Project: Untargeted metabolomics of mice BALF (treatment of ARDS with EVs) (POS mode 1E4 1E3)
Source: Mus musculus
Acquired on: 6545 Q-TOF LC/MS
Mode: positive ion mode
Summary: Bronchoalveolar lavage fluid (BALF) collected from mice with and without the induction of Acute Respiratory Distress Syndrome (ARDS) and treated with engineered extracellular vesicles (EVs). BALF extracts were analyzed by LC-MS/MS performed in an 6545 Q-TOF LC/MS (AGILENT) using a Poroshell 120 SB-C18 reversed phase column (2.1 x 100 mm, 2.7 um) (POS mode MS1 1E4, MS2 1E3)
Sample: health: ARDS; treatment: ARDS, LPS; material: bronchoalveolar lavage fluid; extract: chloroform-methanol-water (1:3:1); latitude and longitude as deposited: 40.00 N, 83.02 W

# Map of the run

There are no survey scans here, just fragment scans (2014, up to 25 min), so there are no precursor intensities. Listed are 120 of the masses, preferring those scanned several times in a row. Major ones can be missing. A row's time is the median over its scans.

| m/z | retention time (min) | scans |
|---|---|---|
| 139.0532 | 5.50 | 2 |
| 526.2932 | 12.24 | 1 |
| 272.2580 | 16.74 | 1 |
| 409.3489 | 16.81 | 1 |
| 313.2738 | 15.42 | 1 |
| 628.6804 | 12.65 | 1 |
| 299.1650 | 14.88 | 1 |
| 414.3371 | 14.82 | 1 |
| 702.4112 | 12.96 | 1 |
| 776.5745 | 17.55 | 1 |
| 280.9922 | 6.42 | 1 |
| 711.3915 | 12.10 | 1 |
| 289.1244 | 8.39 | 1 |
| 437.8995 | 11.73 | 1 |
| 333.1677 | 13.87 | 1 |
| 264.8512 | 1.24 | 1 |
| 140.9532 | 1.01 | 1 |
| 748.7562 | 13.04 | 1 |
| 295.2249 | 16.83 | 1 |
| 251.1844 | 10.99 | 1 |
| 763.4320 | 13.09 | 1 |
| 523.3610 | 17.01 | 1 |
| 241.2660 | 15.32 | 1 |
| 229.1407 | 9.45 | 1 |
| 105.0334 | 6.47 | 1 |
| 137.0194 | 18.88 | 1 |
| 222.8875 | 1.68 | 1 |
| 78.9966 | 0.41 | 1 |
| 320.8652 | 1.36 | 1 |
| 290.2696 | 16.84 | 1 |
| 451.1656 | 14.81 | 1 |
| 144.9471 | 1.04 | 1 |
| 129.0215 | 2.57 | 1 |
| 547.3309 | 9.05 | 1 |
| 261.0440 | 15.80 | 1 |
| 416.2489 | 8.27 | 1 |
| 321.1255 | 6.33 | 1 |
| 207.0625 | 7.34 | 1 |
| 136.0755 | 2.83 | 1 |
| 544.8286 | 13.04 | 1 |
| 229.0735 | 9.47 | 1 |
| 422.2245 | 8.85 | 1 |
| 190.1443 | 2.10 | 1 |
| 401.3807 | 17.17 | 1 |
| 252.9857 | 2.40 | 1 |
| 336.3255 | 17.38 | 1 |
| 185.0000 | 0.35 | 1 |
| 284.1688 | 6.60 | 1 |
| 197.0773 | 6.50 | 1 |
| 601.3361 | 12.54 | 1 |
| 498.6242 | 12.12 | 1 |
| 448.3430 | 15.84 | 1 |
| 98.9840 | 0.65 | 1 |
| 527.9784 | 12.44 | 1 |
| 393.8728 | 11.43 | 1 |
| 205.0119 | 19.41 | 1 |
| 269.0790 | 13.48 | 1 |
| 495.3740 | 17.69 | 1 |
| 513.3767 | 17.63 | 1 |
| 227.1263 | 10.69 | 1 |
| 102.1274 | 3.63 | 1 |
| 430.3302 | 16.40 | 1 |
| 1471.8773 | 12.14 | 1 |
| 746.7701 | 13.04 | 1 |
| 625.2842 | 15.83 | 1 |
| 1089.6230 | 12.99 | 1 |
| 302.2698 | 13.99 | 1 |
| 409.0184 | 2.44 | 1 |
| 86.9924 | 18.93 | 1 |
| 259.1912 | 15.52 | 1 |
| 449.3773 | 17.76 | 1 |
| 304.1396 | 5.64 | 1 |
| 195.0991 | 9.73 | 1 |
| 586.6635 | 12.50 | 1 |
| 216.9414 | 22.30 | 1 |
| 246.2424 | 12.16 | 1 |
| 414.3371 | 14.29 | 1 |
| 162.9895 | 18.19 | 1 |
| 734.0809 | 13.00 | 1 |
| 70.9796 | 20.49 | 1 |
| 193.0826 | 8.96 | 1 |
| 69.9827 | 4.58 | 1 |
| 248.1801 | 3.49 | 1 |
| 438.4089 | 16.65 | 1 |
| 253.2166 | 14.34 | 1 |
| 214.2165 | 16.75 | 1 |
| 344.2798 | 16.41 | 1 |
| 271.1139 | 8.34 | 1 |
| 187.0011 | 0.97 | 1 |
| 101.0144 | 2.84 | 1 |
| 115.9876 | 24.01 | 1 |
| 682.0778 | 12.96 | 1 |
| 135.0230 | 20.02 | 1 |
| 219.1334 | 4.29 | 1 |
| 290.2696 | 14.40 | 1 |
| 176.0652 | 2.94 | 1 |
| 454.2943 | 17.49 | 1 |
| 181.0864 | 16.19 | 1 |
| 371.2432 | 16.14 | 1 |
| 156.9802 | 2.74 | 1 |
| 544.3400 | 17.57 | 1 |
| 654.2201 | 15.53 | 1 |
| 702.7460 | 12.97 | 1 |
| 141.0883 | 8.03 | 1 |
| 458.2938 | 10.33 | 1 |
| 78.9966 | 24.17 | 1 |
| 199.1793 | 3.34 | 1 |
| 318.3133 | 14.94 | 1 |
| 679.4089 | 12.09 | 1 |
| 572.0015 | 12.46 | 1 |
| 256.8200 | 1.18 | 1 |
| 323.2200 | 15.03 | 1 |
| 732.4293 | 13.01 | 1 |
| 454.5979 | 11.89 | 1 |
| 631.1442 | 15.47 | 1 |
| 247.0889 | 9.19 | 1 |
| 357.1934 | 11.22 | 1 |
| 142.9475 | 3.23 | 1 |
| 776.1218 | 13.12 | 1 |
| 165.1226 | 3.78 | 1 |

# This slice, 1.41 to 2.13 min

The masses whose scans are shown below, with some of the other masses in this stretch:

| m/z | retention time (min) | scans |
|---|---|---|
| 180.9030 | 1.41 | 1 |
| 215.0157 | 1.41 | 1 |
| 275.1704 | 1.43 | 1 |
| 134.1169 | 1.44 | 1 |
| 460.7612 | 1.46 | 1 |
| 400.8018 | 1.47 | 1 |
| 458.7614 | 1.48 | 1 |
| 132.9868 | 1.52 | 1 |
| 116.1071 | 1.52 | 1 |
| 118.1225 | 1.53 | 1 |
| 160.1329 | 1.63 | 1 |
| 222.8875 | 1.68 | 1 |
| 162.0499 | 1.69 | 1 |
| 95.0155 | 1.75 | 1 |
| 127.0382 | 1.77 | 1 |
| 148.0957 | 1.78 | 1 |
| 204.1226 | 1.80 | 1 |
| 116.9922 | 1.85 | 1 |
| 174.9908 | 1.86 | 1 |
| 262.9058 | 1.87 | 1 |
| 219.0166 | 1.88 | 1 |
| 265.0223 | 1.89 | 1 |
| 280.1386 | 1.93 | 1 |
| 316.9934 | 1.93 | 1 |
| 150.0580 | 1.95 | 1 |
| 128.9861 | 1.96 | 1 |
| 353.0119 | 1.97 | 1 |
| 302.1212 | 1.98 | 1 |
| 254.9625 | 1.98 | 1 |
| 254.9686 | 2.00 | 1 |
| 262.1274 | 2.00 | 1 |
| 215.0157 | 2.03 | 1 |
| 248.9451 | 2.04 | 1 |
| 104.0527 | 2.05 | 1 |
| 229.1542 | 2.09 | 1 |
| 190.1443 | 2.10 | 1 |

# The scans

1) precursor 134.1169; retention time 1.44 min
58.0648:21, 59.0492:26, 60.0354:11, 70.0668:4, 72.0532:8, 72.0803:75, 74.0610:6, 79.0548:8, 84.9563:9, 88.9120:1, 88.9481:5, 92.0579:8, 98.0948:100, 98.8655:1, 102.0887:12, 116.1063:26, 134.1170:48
C6H16NO2+; most likely C6H15NO2 as [M+H]+. No structure assigned. Estimated probability 0.97.
Fragment ions: 134.1170 = precursor; 116.1063 = C6H14NO+ (loss of H2O); 98.0948 = C6H12N+ (loss of 2 H2O); 74.0610 = C3H8NO+ (loss of C3H8O); 72.0803 = C4H10N+ (loss of C2H6O2); 59.0492 = C3H7O+ (loss of C3H9NO); 58.0648 = C3H8N+ (loss of C3H8O2)

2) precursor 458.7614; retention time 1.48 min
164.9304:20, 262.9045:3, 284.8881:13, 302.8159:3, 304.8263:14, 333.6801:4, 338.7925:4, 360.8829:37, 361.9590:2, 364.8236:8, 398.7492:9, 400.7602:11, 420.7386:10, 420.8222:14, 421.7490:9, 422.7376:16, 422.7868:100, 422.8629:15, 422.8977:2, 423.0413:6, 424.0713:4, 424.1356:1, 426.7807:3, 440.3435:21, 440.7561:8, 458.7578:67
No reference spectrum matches. No formula scored well. Mass differences fit HCl to 422.7868, 2 H2O to 422.7376.

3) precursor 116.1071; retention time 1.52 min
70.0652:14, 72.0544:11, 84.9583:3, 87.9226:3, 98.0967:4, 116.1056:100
Elutes with scan 1, and the two masses fit one molecule, C6H15NO2, as [M+H]+ there and [M+H-H2O]+ here. The ion is then C6H14NO+.
Fragment ions: 116.1056 = precursor; 98.0967 = C6H12N+ (loss of H2O); 70.0652 = C4H8N+ (loss of C2H6O)

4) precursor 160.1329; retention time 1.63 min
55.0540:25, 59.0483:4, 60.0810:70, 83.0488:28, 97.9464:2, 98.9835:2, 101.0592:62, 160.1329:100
The ion is C8H18NO2+. Estimated probability 1.00.
Fragment ions: 160.1329 = precursor; 101.0592 = C5H9O2+ (loss of C3H9N); 83.0488 = C5H7O+; 60.0810 = C3H10N+ (loss of C5H8O2); 59.0483 = C3H7O+ (loss of C5H11NO); 55.0540 = C4H7+ (loss of C4H11NO2)

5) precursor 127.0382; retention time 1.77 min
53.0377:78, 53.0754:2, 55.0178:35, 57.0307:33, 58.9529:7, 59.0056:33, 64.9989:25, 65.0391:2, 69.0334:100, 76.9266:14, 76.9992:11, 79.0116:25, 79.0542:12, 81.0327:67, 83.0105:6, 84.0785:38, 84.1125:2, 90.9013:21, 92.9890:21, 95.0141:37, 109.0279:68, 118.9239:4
The ion is C6H7O3+. Estimated probability 1.00.
Fragment ions: 109.0279 = C6H5O2+ (loss of H2O); 95.0141 = C5H3O2+ (loss of CH4O); 81.0327 = C5H5O+ (loss of CH2O2); 69.0334 = C4H5O+ (loss of C2H2O2); 55.0178 = C3H3O+ (loss of C3H4O2); 53.0377 = C4H5+ (loss of C2H2O3)

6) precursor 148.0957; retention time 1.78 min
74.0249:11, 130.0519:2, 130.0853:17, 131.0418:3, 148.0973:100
The ion is C6H14NO3+. Estimated probability 1.00.
Fragment ions: 148.0973 = precursor; 130.0853 = C6H12NO2+ (loss of H2O); 74.0249 = C2H4NO2+ (loss of C4H10O)

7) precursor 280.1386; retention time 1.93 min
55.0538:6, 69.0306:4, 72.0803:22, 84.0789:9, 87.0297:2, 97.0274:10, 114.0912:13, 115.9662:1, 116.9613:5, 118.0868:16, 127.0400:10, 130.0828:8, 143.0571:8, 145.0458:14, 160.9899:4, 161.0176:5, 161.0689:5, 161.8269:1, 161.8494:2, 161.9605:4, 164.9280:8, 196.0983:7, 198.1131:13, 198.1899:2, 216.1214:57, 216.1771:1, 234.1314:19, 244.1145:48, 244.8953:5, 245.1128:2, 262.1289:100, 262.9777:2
C11H22NO7+; most likely C11H21NO7 as [M+H]+. No structure assigned. Estimated probability 0.97. Likely class: Carboxylic acids and derivatives.
Fragment ions: 262.1289 = C11H20NO6+ (loss of H2O); 244.1145 = C11H18NO5+ (loss of 2 H2O); 234.1314 = C10H20NO5+ (loss of CH2O2); 216.1214 = C10H18NO4+ (loss of CH2O2 + H2O); 198.1131 = C10H16NO3+; 196.0983 = C10H14NO3+; 127.0400 = C6H7O3+; 118.0868 = C5H12NO2+ (loss of C6H10O5); 114.0912 = C6H12NO+ (loss of C5H10O6); 97.0274 = C5H5O2+; 84.0789 = C5H10N+ (loss of C6H12O7); 72.0803 = C4H10N+; 55.0538 = C4H7+
Structure candidates for C11H21NO7 [M+H]+, most likely first: 0.15 N-(1-Deoxy-1-fructosyl)valine, CC(C)C(NCC1(O)OC(CO)C(O)C1O)C(=O)O; 0.08 CC(C)C(NCC(=O)C(O)C(O)C(O)CO)C(=O)O; 0.07 N-(1-deoxy-fructopyranos-1-yl)-valine betaine, CC(C)C(NCC1(O)OCC(O)C(O)C1O)C(=O)O; 0.70 none of these

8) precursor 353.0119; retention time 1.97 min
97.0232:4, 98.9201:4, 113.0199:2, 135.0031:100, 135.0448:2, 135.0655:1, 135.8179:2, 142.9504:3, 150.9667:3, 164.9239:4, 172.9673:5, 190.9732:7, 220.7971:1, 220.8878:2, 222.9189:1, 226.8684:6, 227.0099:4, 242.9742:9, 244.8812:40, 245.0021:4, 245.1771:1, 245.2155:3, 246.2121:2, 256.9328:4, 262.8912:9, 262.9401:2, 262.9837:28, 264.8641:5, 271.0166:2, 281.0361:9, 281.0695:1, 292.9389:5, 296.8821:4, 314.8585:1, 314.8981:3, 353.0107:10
Reads as inorganic or metal-containing ion. Estimated probability 0.80.

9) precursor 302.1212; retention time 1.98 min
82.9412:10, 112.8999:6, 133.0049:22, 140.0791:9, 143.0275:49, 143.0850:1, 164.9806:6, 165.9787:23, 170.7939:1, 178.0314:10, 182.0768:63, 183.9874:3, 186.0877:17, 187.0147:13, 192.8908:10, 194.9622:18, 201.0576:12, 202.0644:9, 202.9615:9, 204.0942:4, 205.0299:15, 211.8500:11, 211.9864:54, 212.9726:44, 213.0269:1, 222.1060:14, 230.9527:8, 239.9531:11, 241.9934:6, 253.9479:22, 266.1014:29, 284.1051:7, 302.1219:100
Elutes with scan 7, and the two masses fit one molecule, C11H21NO7, as [M+H]+ there and [M+Na]+ here. So this ion is probably C11H21NNaO7+.

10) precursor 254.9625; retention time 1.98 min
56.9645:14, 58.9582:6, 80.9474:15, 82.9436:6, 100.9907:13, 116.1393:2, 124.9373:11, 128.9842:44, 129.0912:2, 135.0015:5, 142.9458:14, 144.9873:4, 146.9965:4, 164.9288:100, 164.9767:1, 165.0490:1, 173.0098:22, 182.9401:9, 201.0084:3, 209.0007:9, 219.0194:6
Reads as inorganic or metal-containing ion. Estimated probability 0.80.

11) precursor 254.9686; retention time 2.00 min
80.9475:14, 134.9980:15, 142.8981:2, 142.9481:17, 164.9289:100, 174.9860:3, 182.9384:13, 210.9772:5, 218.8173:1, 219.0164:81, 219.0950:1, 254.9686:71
Reads as inorganic or metal-containing ion. Estimated probability 0.80.

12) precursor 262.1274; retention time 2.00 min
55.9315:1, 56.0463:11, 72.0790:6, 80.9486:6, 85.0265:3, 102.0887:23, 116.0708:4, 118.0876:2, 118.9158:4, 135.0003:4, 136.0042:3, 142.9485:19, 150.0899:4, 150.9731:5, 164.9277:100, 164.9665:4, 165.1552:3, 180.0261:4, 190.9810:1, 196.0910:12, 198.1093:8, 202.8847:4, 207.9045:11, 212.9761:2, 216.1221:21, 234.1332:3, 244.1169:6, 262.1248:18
Comes out with scan 7, and together they fit one molecule, C11H21NO7, as [M+H]+ there and [M+H-H2O]+ here. That would make the ion C11H20NO6+.

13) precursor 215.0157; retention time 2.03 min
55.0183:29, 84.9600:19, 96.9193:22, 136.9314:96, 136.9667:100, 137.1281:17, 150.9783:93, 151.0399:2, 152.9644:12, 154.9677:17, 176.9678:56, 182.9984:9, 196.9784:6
Reads as inorganic or metal-containing ion. This scan alone may not settle the call. Estimated probability 0.75.

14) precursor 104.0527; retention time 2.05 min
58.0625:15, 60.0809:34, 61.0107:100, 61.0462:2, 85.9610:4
C4H10NS+; most likely C4H9NS as [M+H]+. No structure assigned. Estimated probability 0.98.
Fragment ions: 61.0107 = C2H5S+ (loss of C2H5N); 60.0809 = C3H10N+ (loss of CS)
Structure candidates for C4H9NS [M+H]+, most likely first: 0.33 Thiomorpholine, C1CSCCN1; 0.06 1-(methylsulfanylmethyl)aziridine, CSCN1CC1; 0.05 2-methyl-1,3-thiazolidine, CC1NCCS1; 0.56 none of these

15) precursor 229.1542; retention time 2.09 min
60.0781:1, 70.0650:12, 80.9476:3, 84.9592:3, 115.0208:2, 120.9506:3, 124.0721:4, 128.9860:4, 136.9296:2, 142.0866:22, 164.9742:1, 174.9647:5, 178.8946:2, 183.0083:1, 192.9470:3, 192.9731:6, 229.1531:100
The ion is C11H21N2O3+. This scan alone may not settle the call. Estimated probability 0.98.
Fragment ions: 229.1531 = precursor; 142.0866 = C7H12NO2+ (loss of C4H9NO); 70.0650 = C4H8N+ (loss of C7H13NO3)

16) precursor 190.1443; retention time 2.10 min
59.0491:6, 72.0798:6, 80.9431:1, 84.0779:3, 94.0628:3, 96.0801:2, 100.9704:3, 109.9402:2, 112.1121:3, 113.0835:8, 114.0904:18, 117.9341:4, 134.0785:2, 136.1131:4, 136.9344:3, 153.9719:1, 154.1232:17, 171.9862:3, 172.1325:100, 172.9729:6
C9H20NO3+; most likely C9H19NO3 as [M+H]+. No structure assigned. Estimated probability 0.96.
Fragment ions: 172.1325 = C9H18NO2+ (loss of H2O); 154.1232 = C9H16NO+ (loss of 2 H2O); 114.0904 = C6H12NO+ (loss of C3H8O2); 72.0798 = C4H10N+ (loss of C5H10O3); 59.0491 = C3H7O+ (loss of C6H13NO2)

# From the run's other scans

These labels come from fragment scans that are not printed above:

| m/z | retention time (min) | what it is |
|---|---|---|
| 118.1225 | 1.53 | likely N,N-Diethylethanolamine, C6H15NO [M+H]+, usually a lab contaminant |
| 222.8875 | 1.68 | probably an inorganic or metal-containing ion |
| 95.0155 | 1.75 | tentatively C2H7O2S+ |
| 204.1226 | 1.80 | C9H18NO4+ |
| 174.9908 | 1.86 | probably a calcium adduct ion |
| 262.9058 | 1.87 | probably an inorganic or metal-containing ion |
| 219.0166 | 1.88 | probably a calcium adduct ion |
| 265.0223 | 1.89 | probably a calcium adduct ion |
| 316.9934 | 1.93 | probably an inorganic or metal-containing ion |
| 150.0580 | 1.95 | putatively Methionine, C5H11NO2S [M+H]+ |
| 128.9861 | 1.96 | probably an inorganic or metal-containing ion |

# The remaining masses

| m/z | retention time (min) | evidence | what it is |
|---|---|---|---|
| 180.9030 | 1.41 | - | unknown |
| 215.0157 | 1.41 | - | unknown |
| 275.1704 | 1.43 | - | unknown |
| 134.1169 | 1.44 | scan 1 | probably C6H15NO2 [M+H]+ |
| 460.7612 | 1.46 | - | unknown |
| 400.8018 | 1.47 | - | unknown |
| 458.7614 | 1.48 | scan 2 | unknown |
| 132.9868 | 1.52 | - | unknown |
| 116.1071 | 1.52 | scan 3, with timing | probably [M+H-H2O]+ of the molecule that gives 134.1169 (C6H15NO2) |
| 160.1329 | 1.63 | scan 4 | C8H18NO2+ |
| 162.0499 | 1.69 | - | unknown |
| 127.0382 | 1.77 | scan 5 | C6H7O3+ |
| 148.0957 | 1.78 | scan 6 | C6H14NO3+ |
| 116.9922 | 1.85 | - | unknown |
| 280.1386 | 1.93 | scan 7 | probably C11H21NO7 [M+H]+ |
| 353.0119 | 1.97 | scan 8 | probably an inorganic or metal-containing ion |
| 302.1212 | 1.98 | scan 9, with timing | probably [M+Na]+ of the molecule that gives 280.1386 (C11H21NO7) |
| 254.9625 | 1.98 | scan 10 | probably an inorganic or metal-containing ion |
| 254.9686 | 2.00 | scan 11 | probably an inorganic or metal-containing ion |
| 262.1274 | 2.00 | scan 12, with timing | probably [M+H-H2O]+ of the molecule that gives 280.1386 (C11H21NO7) |
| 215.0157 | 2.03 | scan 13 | probably an inorganic or metal-containing ion |
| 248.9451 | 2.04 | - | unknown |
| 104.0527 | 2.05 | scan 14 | probably C4H9NS [M+H]+ |
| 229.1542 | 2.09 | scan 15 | probably C11H21N2O3+ |
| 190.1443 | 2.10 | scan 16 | probably C9H19NO3 [M+H]+ |

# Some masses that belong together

- At 1.44 min, 2 masses probably come from one molecule, C6H15NO2: 134.1169 [M+H]+ and 116.1071 [M+H-H2O]+.
- At 1.93 min, 3 masses probably come from one molecule, C11H21NO7: 280.1386 [M+H]+, 302.1212 [M+Na]+ and 262.1274 [M+H-H2O]+.